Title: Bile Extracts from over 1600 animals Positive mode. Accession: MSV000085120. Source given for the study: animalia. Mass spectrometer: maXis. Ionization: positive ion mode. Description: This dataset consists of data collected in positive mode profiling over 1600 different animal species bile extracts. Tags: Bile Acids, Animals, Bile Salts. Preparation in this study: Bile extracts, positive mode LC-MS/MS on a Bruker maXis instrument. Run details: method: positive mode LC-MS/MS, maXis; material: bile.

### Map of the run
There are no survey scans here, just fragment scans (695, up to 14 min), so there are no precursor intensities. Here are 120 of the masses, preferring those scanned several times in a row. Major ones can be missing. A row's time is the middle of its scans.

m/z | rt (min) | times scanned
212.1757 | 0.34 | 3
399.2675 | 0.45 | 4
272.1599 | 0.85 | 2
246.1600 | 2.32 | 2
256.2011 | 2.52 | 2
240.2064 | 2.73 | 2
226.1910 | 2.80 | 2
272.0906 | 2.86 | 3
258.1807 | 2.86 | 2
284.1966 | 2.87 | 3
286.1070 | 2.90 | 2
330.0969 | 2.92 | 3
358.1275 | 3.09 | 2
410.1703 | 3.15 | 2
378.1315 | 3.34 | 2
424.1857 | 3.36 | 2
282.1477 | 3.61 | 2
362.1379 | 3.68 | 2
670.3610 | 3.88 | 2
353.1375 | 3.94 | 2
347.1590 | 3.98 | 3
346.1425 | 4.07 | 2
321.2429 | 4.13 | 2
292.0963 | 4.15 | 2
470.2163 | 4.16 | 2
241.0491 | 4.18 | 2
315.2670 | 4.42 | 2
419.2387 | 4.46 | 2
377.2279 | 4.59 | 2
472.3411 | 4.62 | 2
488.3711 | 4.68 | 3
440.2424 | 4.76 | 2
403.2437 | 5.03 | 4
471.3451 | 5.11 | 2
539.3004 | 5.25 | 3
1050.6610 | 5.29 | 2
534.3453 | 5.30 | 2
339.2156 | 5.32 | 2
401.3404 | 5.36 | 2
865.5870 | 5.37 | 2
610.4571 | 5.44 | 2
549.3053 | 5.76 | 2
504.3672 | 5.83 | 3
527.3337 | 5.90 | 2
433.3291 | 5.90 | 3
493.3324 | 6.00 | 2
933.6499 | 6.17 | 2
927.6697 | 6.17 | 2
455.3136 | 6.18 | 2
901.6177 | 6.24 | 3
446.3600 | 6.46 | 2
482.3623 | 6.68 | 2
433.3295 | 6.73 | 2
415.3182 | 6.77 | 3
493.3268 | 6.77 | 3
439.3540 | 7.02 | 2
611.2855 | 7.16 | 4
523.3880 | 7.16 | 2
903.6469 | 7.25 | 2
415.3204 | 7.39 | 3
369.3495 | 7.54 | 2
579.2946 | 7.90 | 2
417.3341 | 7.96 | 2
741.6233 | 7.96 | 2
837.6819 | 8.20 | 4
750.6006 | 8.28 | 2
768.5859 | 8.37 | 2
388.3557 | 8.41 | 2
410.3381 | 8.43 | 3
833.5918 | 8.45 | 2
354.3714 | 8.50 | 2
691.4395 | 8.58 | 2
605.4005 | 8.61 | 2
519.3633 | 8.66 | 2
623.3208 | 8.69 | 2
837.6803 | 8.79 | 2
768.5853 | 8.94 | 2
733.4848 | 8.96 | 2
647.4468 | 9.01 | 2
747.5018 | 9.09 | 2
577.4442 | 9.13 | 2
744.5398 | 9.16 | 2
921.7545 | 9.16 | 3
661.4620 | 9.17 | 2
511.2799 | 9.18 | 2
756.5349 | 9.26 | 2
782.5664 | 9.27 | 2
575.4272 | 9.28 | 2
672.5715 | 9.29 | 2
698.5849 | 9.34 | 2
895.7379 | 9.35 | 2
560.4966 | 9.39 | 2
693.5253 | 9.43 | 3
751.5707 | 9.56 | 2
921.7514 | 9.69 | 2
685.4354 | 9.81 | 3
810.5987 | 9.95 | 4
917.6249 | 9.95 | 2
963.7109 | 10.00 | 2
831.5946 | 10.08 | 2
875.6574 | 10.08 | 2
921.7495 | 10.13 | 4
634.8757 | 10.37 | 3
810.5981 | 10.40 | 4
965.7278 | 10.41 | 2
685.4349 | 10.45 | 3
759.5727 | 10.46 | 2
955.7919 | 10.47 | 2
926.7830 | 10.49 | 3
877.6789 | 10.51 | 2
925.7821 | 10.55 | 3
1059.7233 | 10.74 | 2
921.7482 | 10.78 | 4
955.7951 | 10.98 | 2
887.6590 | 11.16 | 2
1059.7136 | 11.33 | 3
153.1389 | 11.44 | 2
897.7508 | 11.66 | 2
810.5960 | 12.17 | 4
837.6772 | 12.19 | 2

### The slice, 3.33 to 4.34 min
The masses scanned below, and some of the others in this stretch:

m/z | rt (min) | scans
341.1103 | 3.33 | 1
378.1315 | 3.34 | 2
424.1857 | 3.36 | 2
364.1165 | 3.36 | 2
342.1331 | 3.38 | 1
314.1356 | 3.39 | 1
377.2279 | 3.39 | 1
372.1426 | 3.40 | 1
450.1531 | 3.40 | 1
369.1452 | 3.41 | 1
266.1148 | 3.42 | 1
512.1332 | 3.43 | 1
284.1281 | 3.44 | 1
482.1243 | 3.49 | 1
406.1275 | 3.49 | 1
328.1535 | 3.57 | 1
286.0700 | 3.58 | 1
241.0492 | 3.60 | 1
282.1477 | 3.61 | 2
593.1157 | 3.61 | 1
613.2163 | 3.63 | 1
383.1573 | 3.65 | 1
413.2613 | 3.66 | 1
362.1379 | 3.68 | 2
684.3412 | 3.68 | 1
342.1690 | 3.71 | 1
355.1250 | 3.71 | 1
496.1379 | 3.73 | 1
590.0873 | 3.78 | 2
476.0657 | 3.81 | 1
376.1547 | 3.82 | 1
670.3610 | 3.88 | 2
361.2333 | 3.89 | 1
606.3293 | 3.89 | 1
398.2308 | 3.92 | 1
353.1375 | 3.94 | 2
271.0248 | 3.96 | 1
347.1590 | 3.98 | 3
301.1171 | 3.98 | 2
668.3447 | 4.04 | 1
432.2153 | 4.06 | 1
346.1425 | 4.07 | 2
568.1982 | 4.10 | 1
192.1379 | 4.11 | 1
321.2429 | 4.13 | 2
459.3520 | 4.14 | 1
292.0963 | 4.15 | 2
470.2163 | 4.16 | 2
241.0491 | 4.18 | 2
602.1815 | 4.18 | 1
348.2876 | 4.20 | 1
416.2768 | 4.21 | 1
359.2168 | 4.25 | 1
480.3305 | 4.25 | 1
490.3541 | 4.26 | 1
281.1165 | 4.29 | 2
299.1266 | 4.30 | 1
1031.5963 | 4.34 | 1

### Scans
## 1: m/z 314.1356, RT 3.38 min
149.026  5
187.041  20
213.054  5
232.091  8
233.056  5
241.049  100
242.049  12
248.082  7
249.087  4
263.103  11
Ion formula probably C18H20NO4+.
Peaks: m/z 241.049 C14H9O4+ (C4H11N lost); m/z 213.054 C13H9O3+ (C5H11NO lost)

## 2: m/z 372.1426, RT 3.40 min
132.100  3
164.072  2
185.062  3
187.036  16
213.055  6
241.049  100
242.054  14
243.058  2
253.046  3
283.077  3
Ion formula probably C20H22NO6+.
Peaks: m/z 241.049 C14H9O4+ (C6H13NO2 lost); m/z 213.055 C13H9O3+ (C7H13NO3 lost)

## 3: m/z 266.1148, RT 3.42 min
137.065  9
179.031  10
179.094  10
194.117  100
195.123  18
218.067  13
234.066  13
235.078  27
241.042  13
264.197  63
Ion formula probably C15H17NNaO2+. This ion alone may not settle the call.

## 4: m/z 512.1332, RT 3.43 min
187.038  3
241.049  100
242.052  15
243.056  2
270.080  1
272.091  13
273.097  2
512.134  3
Candidate ion formulas, none certain: C22H26NO13+ 0.18.

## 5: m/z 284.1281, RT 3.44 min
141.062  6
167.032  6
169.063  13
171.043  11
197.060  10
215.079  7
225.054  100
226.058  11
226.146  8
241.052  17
Ion formula probably C17H18NO3+.
Peaks: m/z 225.054 C14H9O3+ (C3H9N lost); m/z 197.060 C13H9O2+ (C4H9NO lost); m/z 171.043 C11H7O2+ (C6H11NO lost); m/z 169.063 C12H9O+ (C5H9NO2 lost)

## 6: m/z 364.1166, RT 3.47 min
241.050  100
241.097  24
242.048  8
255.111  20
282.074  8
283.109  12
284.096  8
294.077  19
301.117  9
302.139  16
[M+Na]+ of C19H20ClN3O; best candidate, uncertain: Saripidem, CCCC(=O)N(C)Cc1c(-c2ccc(Cl)cc2)nc2ccccn12.
Structure candidates for C19H20ClN3O [M+Na]+, most likely first: Saripidem, CCCC(=O)N(C)Cc1c(-c2ccc(Cl)cc2)nc2ccccn12 (0.58); not listed (0.42)
Peaks: m/z 284.096 C16H15ClN3+ (C3H5NaO lost); m/z 282.074 C14H14ClN3Na+ (C5H6O lost); m/z 242.048 C13H9ClN3+ (C6H11NaO lost); m/z 241.050 C12H11ClN2Na+ (C7H9NO lost)

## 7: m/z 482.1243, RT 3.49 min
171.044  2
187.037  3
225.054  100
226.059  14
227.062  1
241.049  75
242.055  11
Candidate ion formulas, none certain: C19H25NNaO12+ 0.37.

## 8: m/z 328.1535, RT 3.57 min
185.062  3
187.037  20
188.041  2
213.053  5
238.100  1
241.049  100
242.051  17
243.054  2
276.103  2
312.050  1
Ion formula probably C19H22NO4+.
Peaks: m/z 241.049 C14H9O4+ (C5H13N lost); m/z 213.053 C13H9O3+ (C6H13NO lost); m/z 187.037 C11H7O3+ (C8H15NO lost)

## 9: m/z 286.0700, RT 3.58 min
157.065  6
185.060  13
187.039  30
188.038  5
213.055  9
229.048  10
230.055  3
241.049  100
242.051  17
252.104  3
Ion formula probably C15H12NO5+.
Peaks: m/z 241.049 C14H9O4+ (CH3NO lost); m/z 229.048 C13H9O4+ (C2H3NO lost); m/z 213.055 C13H9O3+ (C2H3NO2 lost); m/z 187.039 C11H7O3+ (C4H5NO2 lost); m/z 185.060 C12H9O2+ (C3H3NO3 lost); m/z 157.065 C11H9O+ (C4H3NO4 lost)

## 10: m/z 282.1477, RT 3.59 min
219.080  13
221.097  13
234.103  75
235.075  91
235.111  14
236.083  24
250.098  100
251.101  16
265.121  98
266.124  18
Ion formula C18H20NO2+; adduct and structure open. Class: Aporphines.
Peaks: m/z 265.121 C18H17O2+ (NH3 lost); m/z 235.111 C17H15O+ (CH5NO lost); m/z 221.097 C16H13O+ (C2H7NO lost); m/z 219.080 C16H11O+

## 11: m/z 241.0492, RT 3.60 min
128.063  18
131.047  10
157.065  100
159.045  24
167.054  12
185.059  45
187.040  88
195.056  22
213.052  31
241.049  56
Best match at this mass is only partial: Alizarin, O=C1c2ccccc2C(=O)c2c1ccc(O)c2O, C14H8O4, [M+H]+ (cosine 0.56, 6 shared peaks).

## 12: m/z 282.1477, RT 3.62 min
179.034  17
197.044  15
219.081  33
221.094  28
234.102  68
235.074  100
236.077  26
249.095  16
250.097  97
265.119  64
Candidate ion formulas, none certain: C18H20NO2+ 0.88. Top candidate: [M+H]+ of C18H19NO2. Assuming C18H20NO2+: fragments: 221.094 C16H13O+, 219.081 C16H11O+.

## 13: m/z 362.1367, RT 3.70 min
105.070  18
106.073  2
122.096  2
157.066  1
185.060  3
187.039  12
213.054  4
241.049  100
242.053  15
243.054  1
Low-mass fragments fit 105.070 C8H9+. Candidate ion formulas, none certain: C14H24N3O6S+ 0.13.

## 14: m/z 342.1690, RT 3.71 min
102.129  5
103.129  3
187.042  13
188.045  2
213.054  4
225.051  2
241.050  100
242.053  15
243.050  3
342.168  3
Ion formula probably C20H24NO4+.
Peaks: m/z 342.168 precursor; m/z 241.050 C14H9O4+ (C6H15N lost); m/z 102.129 C6H16N+

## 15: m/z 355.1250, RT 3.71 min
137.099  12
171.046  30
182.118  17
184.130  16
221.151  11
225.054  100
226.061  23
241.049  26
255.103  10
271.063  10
Ion formula probably C17H20N2NaO5+. This ion alone may not settle the call.
Peaks: m/z 255.103 C16H15O3+ (CH5N2NaO2 lost); m/z 241.049 C14H9O4+; m/z 225.054 C14H9O3+; m/z 182.118 C10H16NO2+ (C7H4NNaO3 lost)

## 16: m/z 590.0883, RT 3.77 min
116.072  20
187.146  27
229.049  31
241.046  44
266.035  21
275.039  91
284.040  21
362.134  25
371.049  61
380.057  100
Low-mass fragments fit 116.072 C5H10NO2+.

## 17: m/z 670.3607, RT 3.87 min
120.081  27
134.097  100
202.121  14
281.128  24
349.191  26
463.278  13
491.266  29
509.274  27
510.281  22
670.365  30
Low-mass fragments fit 134.097 C9H12N+, 120.081 C8H10N+.

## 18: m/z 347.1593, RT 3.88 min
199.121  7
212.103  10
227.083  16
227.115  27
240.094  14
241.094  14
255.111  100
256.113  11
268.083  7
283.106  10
Ion formula probably C18H23N2O5+.
Peaks: m/z 283.106 C16H15N2O3+; m/z 255.111 C15H15N2O2+ (C3H8O3 lost); m/z 227.083 C13H11N2O2+ (C5H12O3 lost); m/z 199.121 C13H15N2+ (C5H8O5 lost)

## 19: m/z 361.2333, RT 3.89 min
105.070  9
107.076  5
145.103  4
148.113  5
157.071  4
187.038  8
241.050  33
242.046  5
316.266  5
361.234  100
Low-mass fragments fit 105.070 C8H9+.

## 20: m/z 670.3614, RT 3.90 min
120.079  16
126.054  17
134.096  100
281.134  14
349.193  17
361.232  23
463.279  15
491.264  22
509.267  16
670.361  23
Low-mass fragments fit 134.096 C9H12N+.

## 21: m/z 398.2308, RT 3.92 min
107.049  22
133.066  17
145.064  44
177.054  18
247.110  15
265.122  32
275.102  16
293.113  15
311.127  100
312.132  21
Ion formula probably C24H32NO4+.
Peaks: m/z 311.127 C19H19O4+ (C5H13N lost); m/z 265.122 C18H17O2+ (C6H15NO2 lost); m/z 177.054 C10H9O3+; m/z 145.064 C10H9O+; m/z 133.066 C9H9O+; m/z 107.049 C7H7O+

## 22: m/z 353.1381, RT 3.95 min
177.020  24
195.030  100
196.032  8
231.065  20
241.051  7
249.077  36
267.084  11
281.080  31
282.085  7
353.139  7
Ion formula C21H21O5+; adduct and structure open.
Peaks: m/z 353.139 precursor; m/z 281.080 C17H13O4+ (C4H8O lost); m/z 249.077 C13H13O5+ (C8H8 lost); m/z 231.065 C13H11O4+ (C8H10O lost); m/z 195.030 C9H7O5+ (C12H14 lost)

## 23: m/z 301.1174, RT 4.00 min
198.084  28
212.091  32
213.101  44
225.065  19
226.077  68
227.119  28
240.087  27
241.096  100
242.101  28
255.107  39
Ion C16H17N2O4+, likely [M+H]+ of C16H16N2O4; structure open.
Peaks: m/z 241.096 C14H13N2O2+ (C2H4O2 lost); m/z 227.119 C14H15N2O+ (C2H2O3 lost); m/z 225.065 C13H9N2O2+ (C3H8O2 lost); m/z 213.101 C13H13N2O+ (C3H4O3 lost); m/z 212.091 C10H14NO4+ (C6H3N lost)

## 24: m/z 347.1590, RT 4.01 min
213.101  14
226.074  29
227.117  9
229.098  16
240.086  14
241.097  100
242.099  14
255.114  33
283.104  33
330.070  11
Ion C18H23N2O5+, likely [M+H]+ of C18H22N2O5; structure open.
Peaks: m/z 283.104 C16H15N2O3+; m/z 255.114 C15H15N2O2+ (C3H8O3 lost); m/z 241.097 C14H13N2O2+ (C4H10O3 lost); m/z 240.086 C11H14NO5+ (C7H9N lost); m/z 229.098 C13H13N2O2+ (C5H10O3 lost); m/z 227.117 C14H15N2O+ (C4H8O4 lost); m/z 213.101 C13H13N2O+ (C5H10O4 lost)

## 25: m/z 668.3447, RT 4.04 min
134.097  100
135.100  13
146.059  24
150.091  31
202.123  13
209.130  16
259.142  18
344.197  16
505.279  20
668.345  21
Low-mass fragments fit 134.097 C9H12N+.

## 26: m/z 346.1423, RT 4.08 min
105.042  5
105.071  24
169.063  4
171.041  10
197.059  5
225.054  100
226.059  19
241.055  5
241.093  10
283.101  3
Ion formula probably C20H21NNaO3+. This ion alone may not settle the call.
Peaks: m/z 225.054 C14H9O3+ (C6H12NNa lost); m/z 197.059 C13H9O2+ (C7H12NNaO lost); m/z 171.041 C9H8NaO2+ (C11H13NO lost); m/z 105.071 C8H9+

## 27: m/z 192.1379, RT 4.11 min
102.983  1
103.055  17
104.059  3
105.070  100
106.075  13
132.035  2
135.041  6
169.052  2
Ion formula C12H18NO+; adduct and structure open.
Peaks: m/z 105.070 C8H9+ (C4H9NO lost); m/z 103.055 C8H7+ (C4H11NO lost)

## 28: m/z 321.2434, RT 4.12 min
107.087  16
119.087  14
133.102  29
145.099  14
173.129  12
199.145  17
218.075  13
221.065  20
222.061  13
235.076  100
Ion formula probably C20H33O3+. This scan alone may not settle the call. Some main peaks are unassigned, so the spectrum may be mixed.

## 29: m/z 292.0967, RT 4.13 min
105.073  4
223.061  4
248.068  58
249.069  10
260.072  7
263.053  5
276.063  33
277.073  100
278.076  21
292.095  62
[M+H]+ of C18H13NO3; a weak lead is Lysicamine, COc1cc2ccnc3c2c(c1OC)-c1ccccc1C3=O or something close to it.
Structure candidates for C18H13NO3 [M+H]+, most likely first: Lysicamine, COc1cc2ccnc3c2c(c1OC)-c1ccccc1C3=O (0.29); Pareitropone, COc1cc2ccnc3c2c(c1OC)-c1ccc(=O)ccc1-3 (0.07); COc1cc2ccnc3c2c(c1OC)-c1cccc(=O)cc1-3 (0.05); COc1cc2ccnc3c2c(c1OC)C(=O)c1ccccc1-3 (0.05); not listed (0.54)
Peaks: m/z 292.095 precursor; m/z 276.063 C17H10NO3+ (CH4 lost); m/z 248.068 C16H10NO2+ (C2H4O lost)

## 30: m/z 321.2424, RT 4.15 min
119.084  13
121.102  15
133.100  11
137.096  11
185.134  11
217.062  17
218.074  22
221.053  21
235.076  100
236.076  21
Ion formula C20H33O3+; adduct and structure open. This scan alone may not settle the call. Some main peaks are unassigned, so the spectrum may be mixed.

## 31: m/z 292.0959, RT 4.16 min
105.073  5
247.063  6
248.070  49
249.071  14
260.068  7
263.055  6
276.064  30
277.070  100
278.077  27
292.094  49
[M+H]+ of C18H13NO3; a weak lead is Lysicamine, COc1cc2ccnc3c2c(c1OC)-c1ccccc1C3=O or something close to it.
Structure candidates for C18H13NO3 [M+H]+, most likely first: Lysicamine, COc1cc2ccnc3c2c(c1OC)-c1ccccc1C3=O (0.29); Pareitropone, COc1cc2ccnc3c2c(c1OC)-c1ccc(=O)ccc1-3 (0.07); COc1cc2ccnc3c2c(c1OC)-c1cccc(=O)cc1-3 (0.05); COc1cc2ccnc3c2c(c1OC)C(=O)c1ccccc1-3 (0.05); not listed (0.54)
Peaks: m/z 292.094 precursor; m/z 276.064 C17H10NO3+ (CH4 lost); m/z 260.068 C17H10NO2+ (CH4O lost); m/z 248.070 C16H10NO2+ (C2H4O lost)

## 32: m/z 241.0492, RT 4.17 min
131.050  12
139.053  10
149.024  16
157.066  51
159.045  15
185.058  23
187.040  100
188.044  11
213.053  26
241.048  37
Ion C14H9O4+, likely [M+H]+ of C14H8O4; structure open.
Structure candidates for C14H8O4 [M+H]+, most likely first: 5,8-dihydroxyanthracene-1,4-dione, O=C1C=CC(=O)c2cc3c(O)ccc(O)c3cc21 (0.11); 5,9-dihydroxyanthracene-1,4-dione, O=C1C=CC(=O)c2c1cc1c(O)cccc1c2O (0.07); 6-(furan-2-yloxy)naphthalene-1,4-dione, O=C1C=CC(=O)c2cc(Oc3ccco3)ccc21 (0.03); O=C1C=CC(=O)c2c1ccc1c(O)ccc(O)c21 (in silico) (0.03); not listed (0.76)
Peaks: m/z 241.048 precursor; m/z 213.053 C13H9O3+ (CO lost); m/z 187.040 C11H7O3+ (C3H2O lost); m/z 185.058 C12H9O2+ (C2O2 lost); m/z 159.045 C10H7O2+ (C4H2O2 lost); m/z 157.066 C11H9O+ (C3O3 lost); m/z 149.024 C8H5O3+ (C6H4O lost); m/z 139.053 C11H7+ (C3H2O4 lost)

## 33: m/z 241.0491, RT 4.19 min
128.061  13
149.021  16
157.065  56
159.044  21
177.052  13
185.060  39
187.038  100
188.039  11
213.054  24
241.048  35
Ion formula C14H9O4+; adduct and structure open.
Peaks: m/z 241.048 precursor; m/z 213.054 C13H9O3+ (CO lost); m/z 187.038 C11H7O3+ (C3H2O lost); m/z 185.060 C12H9O2+ (C2O2 lost); m/z 159.044 C10H7O2+ (C4H2O2 lost); m/z 157.065 C11H9O+ (C3O3 lost)

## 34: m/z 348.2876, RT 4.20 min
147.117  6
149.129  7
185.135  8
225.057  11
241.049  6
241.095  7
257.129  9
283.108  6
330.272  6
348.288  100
Ion formula probably C22H38NO2+.

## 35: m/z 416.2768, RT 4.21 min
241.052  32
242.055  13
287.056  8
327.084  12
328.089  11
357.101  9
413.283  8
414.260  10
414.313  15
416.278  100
Ion formula probably C23H39NNaO4+. This ion alone may not settle the call.

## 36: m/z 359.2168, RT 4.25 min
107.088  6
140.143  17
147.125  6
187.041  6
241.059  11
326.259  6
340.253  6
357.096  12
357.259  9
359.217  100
Ion formula probably C22H31O4+. This scan alone may not settle the call.

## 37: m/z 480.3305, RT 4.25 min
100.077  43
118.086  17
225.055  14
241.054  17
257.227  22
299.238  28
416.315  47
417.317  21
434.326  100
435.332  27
Ion formula probably C27H46NO6+.
Peaks: m/z 434.326 C26H44NO4+ (CH2O2 lost); m/z 416.315 C26H42NO3+ (CH2O2 + H2O lost); m/z 299.238 C21H31O+ (C6H15NO5 lost); m/z 257.227 C19H29+; m/z 225.055 C14H9O3+; m/z 118.086 C5H12NO2+

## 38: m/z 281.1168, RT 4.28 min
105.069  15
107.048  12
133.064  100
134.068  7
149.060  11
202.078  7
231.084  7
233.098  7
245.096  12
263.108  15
Ion formula C18H17O3+; adduct and structure open.
Peaks: m/z 263.108 C18H15O2+ (H2O lost); m/z 245.096 C18H13O+ (2 H2O lost); m/z 149.060 C9H9O2+ (C9H8O lost); m/z 133.064 C9H9O+ (C9H8O2 lost); m/z 107.048 C7H7O+ (C11H10O2 lost); m/z 105.069 C8H9+ (C10H8O3 lost)

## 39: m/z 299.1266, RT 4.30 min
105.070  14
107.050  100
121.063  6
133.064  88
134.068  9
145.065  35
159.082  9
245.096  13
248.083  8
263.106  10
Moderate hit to Enterolactone, O=C1OCC(Cc2cccc(O)c2)C1Cc1cccc(O)c1; C18H18O4 as [M+H]+. The formula is firmer than the structure.
Peaks: m/z 263.106 C18H15O2+ (2 H2O lost); m/z 245.096 C18H13O+ (3 H2O lost); m/z 145.065 C10H9O+ (C8H10O3 lost); m/z 133.064 C9H9O+ (C9H10O3 lost); m/z 121.063 C8H9O+ (C10H10O3 lost); m/z 107.050 C7H7O+ (C11H12O3 lost); m/z 105.070 C8H9+ (C10H10O4 lost)

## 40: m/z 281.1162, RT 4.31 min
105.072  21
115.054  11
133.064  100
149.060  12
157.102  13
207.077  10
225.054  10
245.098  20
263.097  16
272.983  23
Comes out with scan 39, and the two masses fit one molecule, C18H18O4, as [M+H]+ there and [M+H-H2O]+ here. The ion is then C18H17O3+.
Structure candidates for C18H18O4 [M+H-H2O]+, most likely first: Enterolactone, O=C1OCC(Cc2cccc(O)c2)C1Cc1cccc(O)c1 (0.11); not listed (0.89)
Peaks: m/z 225.054 C14H9O3+ (C4H8 lost); m/z 149.060 C9H9O2+ (C9H8O lost); m/z 133.064 C9H9O+ (C9H8O2 lost); m/z 115.054 C9H7+ (C9H10O3 lost)

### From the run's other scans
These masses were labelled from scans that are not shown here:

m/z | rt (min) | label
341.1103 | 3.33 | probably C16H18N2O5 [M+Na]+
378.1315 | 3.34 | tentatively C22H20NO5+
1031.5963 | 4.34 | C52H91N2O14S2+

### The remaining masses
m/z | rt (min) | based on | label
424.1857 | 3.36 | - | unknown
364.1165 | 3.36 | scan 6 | tentatively Saripidem, C19H20ClN3O [M+Na]+
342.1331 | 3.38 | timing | probably [M+H]+ of the molecule that gives 364.1165 (tentatively Saripidem)
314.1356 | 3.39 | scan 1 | tentatively C18H20NO4+
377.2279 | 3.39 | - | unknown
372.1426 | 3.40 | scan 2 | tentatively C20H22NO6+
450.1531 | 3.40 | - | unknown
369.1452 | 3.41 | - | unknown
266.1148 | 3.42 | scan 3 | tentatively C15H17NNaO2+
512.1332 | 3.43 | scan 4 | unknown
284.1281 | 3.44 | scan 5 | tentatively C17H18NO3+
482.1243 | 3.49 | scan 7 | unknown
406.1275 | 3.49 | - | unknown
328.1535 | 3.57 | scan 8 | tentatively C19H22NO4+
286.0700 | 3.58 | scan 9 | tentatively C15H12NO5+
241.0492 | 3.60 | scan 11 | unknown
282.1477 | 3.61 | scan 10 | C18H20NO2+
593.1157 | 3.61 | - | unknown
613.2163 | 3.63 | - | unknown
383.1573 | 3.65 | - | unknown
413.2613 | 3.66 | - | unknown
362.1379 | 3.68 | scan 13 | unknown
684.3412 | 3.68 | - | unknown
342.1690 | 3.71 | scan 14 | tentatively C20H24NO4+
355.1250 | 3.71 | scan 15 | tentatively C17H20N2NaO5+
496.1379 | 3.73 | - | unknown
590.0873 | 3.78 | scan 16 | unknown
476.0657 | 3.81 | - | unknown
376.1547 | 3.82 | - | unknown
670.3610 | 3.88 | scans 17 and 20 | unknown
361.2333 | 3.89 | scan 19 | unknown
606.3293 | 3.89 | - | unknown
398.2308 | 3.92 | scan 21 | tentatively C24H32NO4+
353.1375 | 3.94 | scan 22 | C21H21O5+
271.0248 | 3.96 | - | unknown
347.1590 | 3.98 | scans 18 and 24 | probably C18H22N2O5 [M+H]+
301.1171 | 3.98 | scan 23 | probably C16H16N2O4 [M+H]+
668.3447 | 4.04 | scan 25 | unknown
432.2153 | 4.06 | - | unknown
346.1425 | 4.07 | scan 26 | tentatively C20H21NNaO3+
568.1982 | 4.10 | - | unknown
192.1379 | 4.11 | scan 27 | C12H18NO+
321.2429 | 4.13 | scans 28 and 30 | tentatively C20H33O3+ (the spectrum may be mixed)
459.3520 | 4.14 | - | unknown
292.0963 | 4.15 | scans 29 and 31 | tentatively Lysicamine or an isomer, C18H13NO3 [M+H]+
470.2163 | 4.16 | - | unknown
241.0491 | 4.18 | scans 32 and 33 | probably C14H8O4 [M+H]+
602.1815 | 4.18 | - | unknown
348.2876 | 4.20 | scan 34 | tentatively C22H38NO2+
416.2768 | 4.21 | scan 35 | tentatively C23H39NNaO4+
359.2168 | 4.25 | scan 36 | tentatively C22H31O4+
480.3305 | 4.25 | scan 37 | tentatively C27H46NO6+
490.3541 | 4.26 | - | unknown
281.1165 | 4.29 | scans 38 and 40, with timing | probably [M+H-H2O]+ of the molecule that gives 299.1266 (tentatively Enterolactone or an isomer)
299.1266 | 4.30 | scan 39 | tentatively Enterolactone or an isomer, C18H18O4 [M+H]+

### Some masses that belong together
- At 3.36 min, 2 masses probably come from one molecule, tentatively Saripidem (C19H20ClN3O): 364.1165 [M+Na]+ and 342.1331 [M+H]+.
- At 4.30 min, 2 masses probably come from one molecule, tentatively Enterolactone or an isomer (C18H18O4): 299.1266 [M+H]+ and 281.1165 [M+H-H2O]+.